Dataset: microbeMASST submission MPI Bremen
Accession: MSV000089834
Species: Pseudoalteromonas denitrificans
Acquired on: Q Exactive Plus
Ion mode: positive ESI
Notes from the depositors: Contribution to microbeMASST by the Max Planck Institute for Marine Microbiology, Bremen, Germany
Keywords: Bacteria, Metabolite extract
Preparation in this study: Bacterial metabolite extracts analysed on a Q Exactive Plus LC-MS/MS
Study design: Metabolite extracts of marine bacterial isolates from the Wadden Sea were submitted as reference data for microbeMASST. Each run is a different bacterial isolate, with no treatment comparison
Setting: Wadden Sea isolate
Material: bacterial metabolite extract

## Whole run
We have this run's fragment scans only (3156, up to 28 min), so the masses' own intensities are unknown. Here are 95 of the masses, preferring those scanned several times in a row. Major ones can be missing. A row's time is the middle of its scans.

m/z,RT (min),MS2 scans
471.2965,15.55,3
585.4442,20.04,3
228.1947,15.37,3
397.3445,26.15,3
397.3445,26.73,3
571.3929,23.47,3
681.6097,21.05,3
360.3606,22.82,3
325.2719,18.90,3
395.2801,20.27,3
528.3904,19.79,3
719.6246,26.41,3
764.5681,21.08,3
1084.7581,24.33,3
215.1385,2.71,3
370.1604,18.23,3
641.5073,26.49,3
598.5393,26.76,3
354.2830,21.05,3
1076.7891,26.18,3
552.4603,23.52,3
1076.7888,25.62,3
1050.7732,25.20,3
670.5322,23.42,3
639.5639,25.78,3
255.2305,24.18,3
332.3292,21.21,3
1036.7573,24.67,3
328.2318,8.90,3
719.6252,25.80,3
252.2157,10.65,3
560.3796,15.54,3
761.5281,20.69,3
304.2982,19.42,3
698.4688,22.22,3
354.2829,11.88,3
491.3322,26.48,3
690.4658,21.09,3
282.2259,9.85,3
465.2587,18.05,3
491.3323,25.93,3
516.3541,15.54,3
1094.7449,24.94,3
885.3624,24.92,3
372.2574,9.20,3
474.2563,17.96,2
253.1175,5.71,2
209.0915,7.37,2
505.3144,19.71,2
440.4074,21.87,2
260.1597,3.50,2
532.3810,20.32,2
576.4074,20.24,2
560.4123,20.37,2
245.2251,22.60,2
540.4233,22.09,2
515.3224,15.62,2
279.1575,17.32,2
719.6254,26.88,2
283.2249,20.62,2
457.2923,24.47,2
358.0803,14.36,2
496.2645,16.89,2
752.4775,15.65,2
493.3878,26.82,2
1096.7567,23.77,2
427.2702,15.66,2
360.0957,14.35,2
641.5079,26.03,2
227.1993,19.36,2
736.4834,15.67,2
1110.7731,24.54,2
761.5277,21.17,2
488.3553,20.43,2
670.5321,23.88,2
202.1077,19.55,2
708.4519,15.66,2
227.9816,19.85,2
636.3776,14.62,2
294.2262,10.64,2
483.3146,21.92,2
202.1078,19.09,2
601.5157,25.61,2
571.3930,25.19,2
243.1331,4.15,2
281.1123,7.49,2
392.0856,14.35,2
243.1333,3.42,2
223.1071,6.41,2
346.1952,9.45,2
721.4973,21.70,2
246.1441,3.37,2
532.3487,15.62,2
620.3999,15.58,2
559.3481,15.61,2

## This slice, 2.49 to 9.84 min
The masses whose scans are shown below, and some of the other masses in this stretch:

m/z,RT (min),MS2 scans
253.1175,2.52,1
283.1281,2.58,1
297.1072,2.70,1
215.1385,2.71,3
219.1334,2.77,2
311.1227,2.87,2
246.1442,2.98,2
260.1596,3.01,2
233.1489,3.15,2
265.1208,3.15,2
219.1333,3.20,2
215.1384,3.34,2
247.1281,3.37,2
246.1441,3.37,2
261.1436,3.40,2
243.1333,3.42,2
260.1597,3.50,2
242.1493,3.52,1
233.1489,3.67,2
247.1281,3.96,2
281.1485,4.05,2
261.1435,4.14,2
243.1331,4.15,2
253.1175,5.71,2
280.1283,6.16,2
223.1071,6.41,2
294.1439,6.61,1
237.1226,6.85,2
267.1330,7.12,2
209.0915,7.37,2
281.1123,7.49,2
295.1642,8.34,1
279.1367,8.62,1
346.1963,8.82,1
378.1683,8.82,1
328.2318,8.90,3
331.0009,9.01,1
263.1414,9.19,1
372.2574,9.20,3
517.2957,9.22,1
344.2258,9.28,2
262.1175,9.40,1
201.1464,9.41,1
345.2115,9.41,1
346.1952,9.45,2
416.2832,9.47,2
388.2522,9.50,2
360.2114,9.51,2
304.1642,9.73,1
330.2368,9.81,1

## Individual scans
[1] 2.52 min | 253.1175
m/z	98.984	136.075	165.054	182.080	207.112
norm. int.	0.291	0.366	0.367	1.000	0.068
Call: [M+H]+ of C12H16N2O4; a weak lead is CC(N)C(=O)NC(Cc1ccc(O)cc1)C(=O)O or something close to it. (p = 0.66). Likely class: Carboxylic acids and derivatives.
Peak formulas, by exact mass:
  207.112 = C11H15N2O2+ (CH2O2 lost)
  182.080 = C9H12NO3+ (C3H5NO lost)
  165.054 = C9H9O3+ (C3H8N2O lost)
  136.075 = C8H10NO+

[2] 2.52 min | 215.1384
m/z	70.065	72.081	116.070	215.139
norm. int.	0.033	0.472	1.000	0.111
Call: Likely Valylproline, CC(C)C(N)C(=O)N1CCCC1C(=O)O or a close isomer (C10H18N2O3, [M+H]+). (p = 0.77).
Peak formulas, by exact mass:
  215.139 = C10H19N2O3+ precursor
  116.070 = C5H10NO2+ (C5H9NO lost)
  72.081 = C4H10N+

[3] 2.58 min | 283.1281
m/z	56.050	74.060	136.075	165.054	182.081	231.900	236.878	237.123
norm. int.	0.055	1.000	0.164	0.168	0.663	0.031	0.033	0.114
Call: Likely Thr-Tyr, CC(O)C(N)C(=O)NC(Cc1ccc(O)cc1)C(=O)O or a close isomer (C13H18N2O5, [M+H]+). (p = 0.75). Likely class: Carboxylic acids and derivatives.
Peak formulas, by exact mass:
  237.123 = C12H17N2O3+ (CH2O2 lost)
  182.081 = C9H12NO3+
  165.054 = C9H9O3+
  136.075 = C8H10NO+
  74.060 = C3H8NO+
  56.050 = C3H6N+

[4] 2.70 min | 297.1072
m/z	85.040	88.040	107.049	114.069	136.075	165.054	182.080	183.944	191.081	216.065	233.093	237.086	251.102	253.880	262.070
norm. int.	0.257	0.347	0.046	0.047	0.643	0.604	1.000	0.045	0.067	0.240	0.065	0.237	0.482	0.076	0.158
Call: Likely Aspartyltyrosine, NC(CC(=O)O)C(=O)NC(Cc1ccc(O)cc1)C(=O)O or a close isomer (C13H16N2O6, [M+H]+). (p = 0.74). Likely class: Carboxylic acids and derivatives.
Peak formulas, by exact mass:
  262.070 = C13H12NO5+ (H2O + NH3 lost)
  251.102 = C12H15N2O4+ (CH2O2 lost)
  237.086 = C11H13N2O4+ (C2H4O2 lost)
  233.093 = C12H13N2O3+ (CH2O2 + H2O lost)
  216.065 = C12H10NO3+
  191.081 = C10H11N2O2+
  182.080 = C9H12NO3+
  165.054 = C9H9O3+
  136.075 = C8H10NO+
  107.049 = C7H7O+
  88.040 = C3H6NO2+
  85.040 = C3H5N2O+

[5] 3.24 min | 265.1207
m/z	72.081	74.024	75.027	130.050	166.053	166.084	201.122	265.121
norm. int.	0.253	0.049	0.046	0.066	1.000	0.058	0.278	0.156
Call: [M+H]+ of C10H20N2O4S; a weak lead is CC(C)C(N)C(=O)NC(CC[S+](C)[O-])C(=O)O or something close to it. (p = 0.52). Likely class: Carboxylic acids and derivatives.
Peak formulas, by exact mass:
  265.121 = C10H21N2O4S+ precursor
  201.122 = C9H17N2O3+ (CH4OS lost)
  166.053 = C5H12NO3S+ (C5H9NO lost)
  130.050 = C5H8NO3+
  75.027 = C3H7S+
  74.024 = C2H4NO2+
  72.081 = C4H10N+

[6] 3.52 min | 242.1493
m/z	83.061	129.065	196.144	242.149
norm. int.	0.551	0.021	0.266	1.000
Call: Likely formula C11H19N3O3 ([M+H]+, ion C11H20N3O3+). (p = 0.82). Likely class: Carboxylic acids and derivatives.
Chance of each structure for C11H19N3O3 [M+H]+:
  CC(C)CC(NC(=O)C1CCC(N)=N1)C(=O)O (in silico) 10%
  CCC(C)C(NC(=O)C1CCC(N)=N1)C(=O)O (in silico) 9%
  none of these 81%
Peak formulas, by exact mass:
  242.149 = C11H20N3O3+ precursor
  196.144 = C10H18N3O+ (CH2O2 lost)
  83.061 = C4H7N2+

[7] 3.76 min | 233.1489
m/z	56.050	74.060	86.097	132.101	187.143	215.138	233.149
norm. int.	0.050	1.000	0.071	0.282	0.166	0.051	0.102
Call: Likely formula C10H20N2O4 ([M+H]+, ion C10H21N2O4+). (p = 0.99).
Peak formulas, by exact mass:
  233.149 = C10H21N2O4+ precursor
  215.138 = C10H19N2O3+ (H2O lost)
  187.143 = C9H19N2O2+ (CH2O2 lost)
  132.101 = C6H14NO2+
  86.097 = C5H12N+
  74.060 = C3H8NO+
  56.050 = C3H6N+

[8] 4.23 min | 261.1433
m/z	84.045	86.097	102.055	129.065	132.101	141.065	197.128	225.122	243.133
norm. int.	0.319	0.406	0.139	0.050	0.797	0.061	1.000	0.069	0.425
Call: [M+H]+ of C11H20N2O5; a weak lead is Glu-Leu, CC(C)CC(NC(=O)C(N)CCC(=O)O)C(=O)O or something close to it. (p = 0.52). Likely class: Carboxylic acids and derivatives.
Chance of each structure for C11H20N2O5 [M+H]+:
  Glu-Leu, CC(C)CC(NC(=O)C(N)CCC(=O)O)C(=O)O 46%
  glutamylisoleucine, CCC(C)C(NC(=O)C(N)CCC(=O)O)C(=O)O 4%
  none of these 50%
Peak formulas, by exact mass:
  243.133 = C11H19N2O4+ (H2O lost)
  225.122 = C11H17N2O3+ (2 H2O lost)
  197.128 = C10H17N2O2+ (CH2O2 + H2O lost)
  141.065 = C6H9N2O2+
  132.101 = C6H14NO2+
  129.065 = C5H9N2O2+
  102.055 = C4H8NO2+
  86.097 = C5H12N+
  84.045 = C4H6NO+

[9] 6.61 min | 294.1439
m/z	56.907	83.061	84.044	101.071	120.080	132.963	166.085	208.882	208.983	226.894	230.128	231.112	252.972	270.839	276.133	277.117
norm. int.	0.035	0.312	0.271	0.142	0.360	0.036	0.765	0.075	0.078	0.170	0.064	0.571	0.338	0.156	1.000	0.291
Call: [M+H]+ of C14H19N3O4; a weak lead is Gln-Phe, NC(=O)CCC(N)C(=O)NC(Cc1ccccc1)C(=O)O or something close to it. (p = 0.66). Likely class: Carboxylic acids and derivatives.
Peak formulas, by exact mass:
  277.117 = C14H17N2O4+ (NH3 lost)
  276.133 = C14H18N3O3+ (H2O lost)
  231.112 = C13H15N2O2+ (CH5NO2 lost)
  230.128 = C13H16N3O+ (CH2O2 + H2O lost)
  166.085 = C9H12NO2+
  120.080 = C8H10N+
  101.071 = C4H9N2O+
  84.044 = C4H6NO+
  83.061 = C4H7N2+

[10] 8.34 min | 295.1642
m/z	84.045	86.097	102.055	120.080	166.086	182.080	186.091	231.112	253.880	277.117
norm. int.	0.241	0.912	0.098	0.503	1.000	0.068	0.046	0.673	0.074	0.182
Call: [M+H]+ of C15H22N2O4; a weak lead is Ile-Tyr, CCC(C)C(N)C(=O)NC(Cc1ccc(O)cc1)C(=O)O or something close to it. This scan alone may not settle the call. (p = 0.59).
Peak formulas, by exact mass:
  231.112 = C13H15N2O2+
  186.091 = C12H12NO+
  166.086 = C9H12NO2+
  120.080 = C8H10N+
  102.055 = C4H8NO2+
  86.097 = C5H12N+
  84.045 = C4H6NO+

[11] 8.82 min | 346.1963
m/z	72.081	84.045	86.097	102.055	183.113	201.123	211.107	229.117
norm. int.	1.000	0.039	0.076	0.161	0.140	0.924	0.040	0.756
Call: Likely formula C15H27N3O6 ([M+H]+, ion C15H28N3O6+). (p = 1.00).
Chance of each structure for C15H27N3O6 [M+H]+:
  Val-Glu-Val, CC(C)C(N)C(=O)NC(CCC(=O)O)C(=O)NC(C(=O)O)C(C)C 28%
  Glu-Val-Val, CC(C)C(NC(=O)C(NC(=O)C(N)CCC(=O)O)C(C)C)C(=O)O 10%
  none of these 62%
Peak formulas, by exact mass:
  229.117 = C10H17N2O4+
  211.107 = C10H15N2O3+
  201.123 = C9H17N2O3+
  183.113 = C9H15N2O2+
  102.055 = C4H8NO2+
  86.097 = C5H12N+
  72.081 = C4H10N+

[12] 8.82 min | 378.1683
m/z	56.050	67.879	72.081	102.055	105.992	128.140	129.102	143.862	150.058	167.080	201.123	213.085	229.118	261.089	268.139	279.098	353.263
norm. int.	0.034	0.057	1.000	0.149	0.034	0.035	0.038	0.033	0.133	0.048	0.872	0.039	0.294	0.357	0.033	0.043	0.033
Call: [M+H]+ of C15H27N3O6S; a weak lead is Val-Glu-Met, CSCCC(NC(=O)C(CCC(=O)O)NC(=O)C(N)C(C)C)C(=O)O or something close to it. (p = 0.67).
Peak formulas, by exact mass:
  261.089 = C10H17N2O4S+
  229.118 = C10H17N2O4+
  201.123 = C9H17N2O3+
  150.058 = C5H12NO2S+
  102.055 = C4H8NO2+
  72.081 = C4H10N+

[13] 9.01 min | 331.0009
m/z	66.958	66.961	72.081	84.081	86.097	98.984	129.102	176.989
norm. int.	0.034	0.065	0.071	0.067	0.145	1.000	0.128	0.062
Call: Low-mass fragments fit 129.102 C6H13N2O+, 86.097 C5H12N+, 84.081 C5H10N+, 72.081 C4H10N+.

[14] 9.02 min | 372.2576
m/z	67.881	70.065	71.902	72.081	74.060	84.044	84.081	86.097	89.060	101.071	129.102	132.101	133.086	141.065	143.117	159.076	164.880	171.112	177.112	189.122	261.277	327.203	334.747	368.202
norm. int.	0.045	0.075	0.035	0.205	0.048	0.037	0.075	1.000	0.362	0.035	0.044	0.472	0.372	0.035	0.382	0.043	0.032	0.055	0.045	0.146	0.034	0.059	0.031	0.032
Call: Ion formula C16H38NO8+; adduct and structure open. This scan alone may not settle the call. (p = 0.96).
Peak formulas, by exact mass:
  177.112 = C8H17O4+
  133.086 = C6H13O3+
  89.060 = C4H9O2+

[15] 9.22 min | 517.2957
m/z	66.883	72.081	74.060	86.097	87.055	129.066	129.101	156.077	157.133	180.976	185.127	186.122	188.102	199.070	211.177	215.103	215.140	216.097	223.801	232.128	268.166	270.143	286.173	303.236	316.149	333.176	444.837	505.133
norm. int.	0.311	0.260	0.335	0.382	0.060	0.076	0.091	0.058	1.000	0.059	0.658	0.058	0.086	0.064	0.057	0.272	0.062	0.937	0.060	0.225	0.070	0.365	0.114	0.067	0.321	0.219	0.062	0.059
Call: Ion formula probably C22H41N6O8+. (p = 0.58).
Peak formulas, by exact mass:
  333.176 = C13H25N4O6+
  286.173 = C11H22N6O3+•
  268.166 = C13H22N3O3+
  232.128 = C9H18N3O4+
  216.097 = C8H14N3O4+
  215.103 = C9H15N2O4+
  188.102 = C7H14N3O3+
  185.127 = C9H17N2O2+
  157.133 = C8H17N2O+
  156.077 = C6H10N3O2+
  129.101 = C6H13N2O+
  129.066 = C5H9N2O2+
  87.055 = C3H7N2O+
  86.097 = C5H12N+
  74.060 = C3H8NO+
  72.081 = C4H10N+

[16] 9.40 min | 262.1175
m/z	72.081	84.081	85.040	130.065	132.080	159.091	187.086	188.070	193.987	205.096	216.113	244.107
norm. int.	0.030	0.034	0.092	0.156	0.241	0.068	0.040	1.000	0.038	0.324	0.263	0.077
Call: [M+H]+ of C13H15N3O3; a weak lead is Glycyl-tryptophan, NCC(=O)NC(Cc1c[nH]c2ccccc12)C(=O)O or something close to it. (p = 0.67).
Peak formulas, by exact mass:
  244.107 = C13H14N3O2+ (H2O lost)
  216.113 = C12H14N3O+ (CH2O2 lost)
  205.096 = C11H13N2O2+ (C2H3NO lost)
  188.070 = C11H10NO2+ (C2H6N2O lost)
  159.091 = C10H11N2+
  132.080 = C9H10N+
  130.065 = C9H8N+
  85.040 = C3H5N2O+

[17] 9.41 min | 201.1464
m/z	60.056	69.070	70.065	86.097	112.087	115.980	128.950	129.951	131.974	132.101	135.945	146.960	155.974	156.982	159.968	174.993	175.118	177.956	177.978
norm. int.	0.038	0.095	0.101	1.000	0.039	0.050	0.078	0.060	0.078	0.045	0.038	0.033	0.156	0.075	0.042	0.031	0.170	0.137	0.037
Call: Not annotated.

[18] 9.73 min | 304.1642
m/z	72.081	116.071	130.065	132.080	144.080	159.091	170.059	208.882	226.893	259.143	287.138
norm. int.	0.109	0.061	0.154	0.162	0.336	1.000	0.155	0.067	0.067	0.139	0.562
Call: Likely tryptophylvaline, CC(C)C(NC(=O)C(N)Cc1c[nH]c2ccccc12)C(=O)O or a close isomer (C16H21N3O3, [M+H]+). (p = 0.74). Likely class: Carboxylic acids and derivatives.
Peak formulas, by exact mass:
  287.138 = C16H19N2O3+ (NH3 lost)
  259.143 = C15H19N2O2+ (CH3NO lost)
  170.059 = C11H8NO+
  159.091 = C10H11N2+
  144.080 = C10H10N+
  132.080 = C9H10N+
  130.065 = C9H8N+
  116.071 = C5H10NO2+
  72.081 = C4H10N+

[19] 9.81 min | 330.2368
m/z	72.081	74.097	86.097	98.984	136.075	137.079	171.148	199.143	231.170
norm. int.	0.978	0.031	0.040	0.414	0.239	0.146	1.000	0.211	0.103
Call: Likely formula C16H31N3O4 ([M+H]+, ion C16H32N3O4+). (p = 0.95).
Chance of each structure for C16H31N3O4 [M+H]+:
  Val-Val-Leu, CC(C)CC(NC(=O)C(NC(=O)C(N)C(C)C)C(C)C)C(=O)O 29%
  Val-Val-Ile, CCC(C)C(NC(=O)C(NC(=O)C(N)C(C)C)C(C)C)C(=O)O 18%
  none of these 53%
Peak formulas, by exact mass:
  231.170 = C11H23N2O3+ (C5H9NO lost)
  199.143 = C10H19N2O2+
  171.148 = C9H19N2O+
  136.075 = C8H10NO+
  72.081 = C4H10N+

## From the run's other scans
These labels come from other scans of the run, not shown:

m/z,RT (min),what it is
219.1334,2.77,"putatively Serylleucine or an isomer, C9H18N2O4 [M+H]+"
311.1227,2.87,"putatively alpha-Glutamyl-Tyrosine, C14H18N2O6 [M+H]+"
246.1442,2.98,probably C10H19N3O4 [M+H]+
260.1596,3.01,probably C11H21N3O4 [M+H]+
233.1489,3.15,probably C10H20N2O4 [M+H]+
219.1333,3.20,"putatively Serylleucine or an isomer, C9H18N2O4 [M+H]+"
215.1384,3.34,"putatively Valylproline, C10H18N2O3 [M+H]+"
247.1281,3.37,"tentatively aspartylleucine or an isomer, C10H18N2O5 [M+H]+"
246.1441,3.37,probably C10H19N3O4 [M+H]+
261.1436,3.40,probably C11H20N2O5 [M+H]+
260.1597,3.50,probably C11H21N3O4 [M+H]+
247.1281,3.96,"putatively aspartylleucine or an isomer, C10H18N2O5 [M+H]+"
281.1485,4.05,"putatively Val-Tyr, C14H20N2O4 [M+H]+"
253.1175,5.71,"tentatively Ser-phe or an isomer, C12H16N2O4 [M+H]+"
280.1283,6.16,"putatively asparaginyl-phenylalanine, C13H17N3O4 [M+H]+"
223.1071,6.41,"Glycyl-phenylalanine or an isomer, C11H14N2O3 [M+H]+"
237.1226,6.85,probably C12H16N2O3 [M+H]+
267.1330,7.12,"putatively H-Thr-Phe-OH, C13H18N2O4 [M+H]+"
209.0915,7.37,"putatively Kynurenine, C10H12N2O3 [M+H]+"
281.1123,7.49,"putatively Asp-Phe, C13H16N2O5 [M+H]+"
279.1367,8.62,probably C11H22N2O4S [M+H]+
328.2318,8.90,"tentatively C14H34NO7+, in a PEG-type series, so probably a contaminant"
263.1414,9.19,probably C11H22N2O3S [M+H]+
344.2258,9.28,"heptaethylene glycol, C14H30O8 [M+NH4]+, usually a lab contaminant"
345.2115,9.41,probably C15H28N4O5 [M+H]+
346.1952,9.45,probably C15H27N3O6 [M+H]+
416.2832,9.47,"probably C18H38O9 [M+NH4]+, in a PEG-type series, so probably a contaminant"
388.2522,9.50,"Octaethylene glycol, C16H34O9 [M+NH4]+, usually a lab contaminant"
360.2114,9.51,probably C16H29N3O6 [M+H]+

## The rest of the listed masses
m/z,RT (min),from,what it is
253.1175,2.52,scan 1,"tentatively CC(N)C(=O)NC(Cc1ccc(O)cc1)C(=O)O or an isomer, C12H16N2O4 [M+H]+"
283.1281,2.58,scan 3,"likely Thr-Tyr or an isomer, C13H18N2O5 [M+H]+"
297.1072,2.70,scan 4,"likely Aspartyltyrosine or an isomer, C13H16N2O6 [M+H]+"
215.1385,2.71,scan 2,"likely Valylproline or an isomer, C10H18N2O3 [M+H]+"
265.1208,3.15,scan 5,"tentatively CC(C)C(N)C(=O)NC(CC[S+](C)[O-])C(=O)O or an isomer, C10H20N2O4S [M+H]+"
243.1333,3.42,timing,probably [M+H-NH3]+ of the molecule that gives 260.1597 (C11H21N3O4)
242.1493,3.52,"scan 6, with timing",probably [M+H-H2O]+ of the molecule that gives 260.1597 (C11H21N3O4)
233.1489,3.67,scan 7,probably C10H20N2O4 [M+H]+
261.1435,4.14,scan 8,"tentatively Glu-Leu or an isomer, C11H20N2O5 [M+H]+"
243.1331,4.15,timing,probably [M+H-H2O]+ of the molecule that gives 261.1435 (tentatively Glu-Leu or an isomer)
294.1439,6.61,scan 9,"tentatively Gln-Phe or an isomer, C14H19N3O4 [M+H]+"
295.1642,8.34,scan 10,"tentatively Ile-Tyr or an isomer, C15H22N2O4 [M+H]+"
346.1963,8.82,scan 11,probably C15H27N3O6 [M+H]+
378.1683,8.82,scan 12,"tentatively Val-Glu-Met or an isomer, C15H27N3O6S [M+H]+"
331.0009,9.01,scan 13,no label
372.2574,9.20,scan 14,"probably C16H38NO8+, in a PEG-type series, so probably a contaminant"
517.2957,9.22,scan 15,tentatively C22H41N6O8+
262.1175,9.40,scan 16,"tentatively Glycyl-tryptophan or an isomer, C13H15N3O3 [M+H]+"
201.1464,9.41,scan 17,no label
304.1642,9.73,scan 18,"likely tryptophylvaline or an isomer, C16H21N3O3 [M+H]+"
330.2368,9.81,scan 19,probably C16H31N3O4 [M+H]+

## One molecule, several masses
- At 3.50 min, 3 masses probably come from one molecule, C11H21N3O4: 260.1597 [M+H]+, 242.1493 [M+H-H2O]+ and 243.1333 [M+H-NH3]+.
- At 4.14 min, 2 masses probably come from one molecule, tentatively Glu-Leu or an isomer (C11H20N2O5): 261.1435 [M+H]+ and 243.1331 [M+H-H2O]+.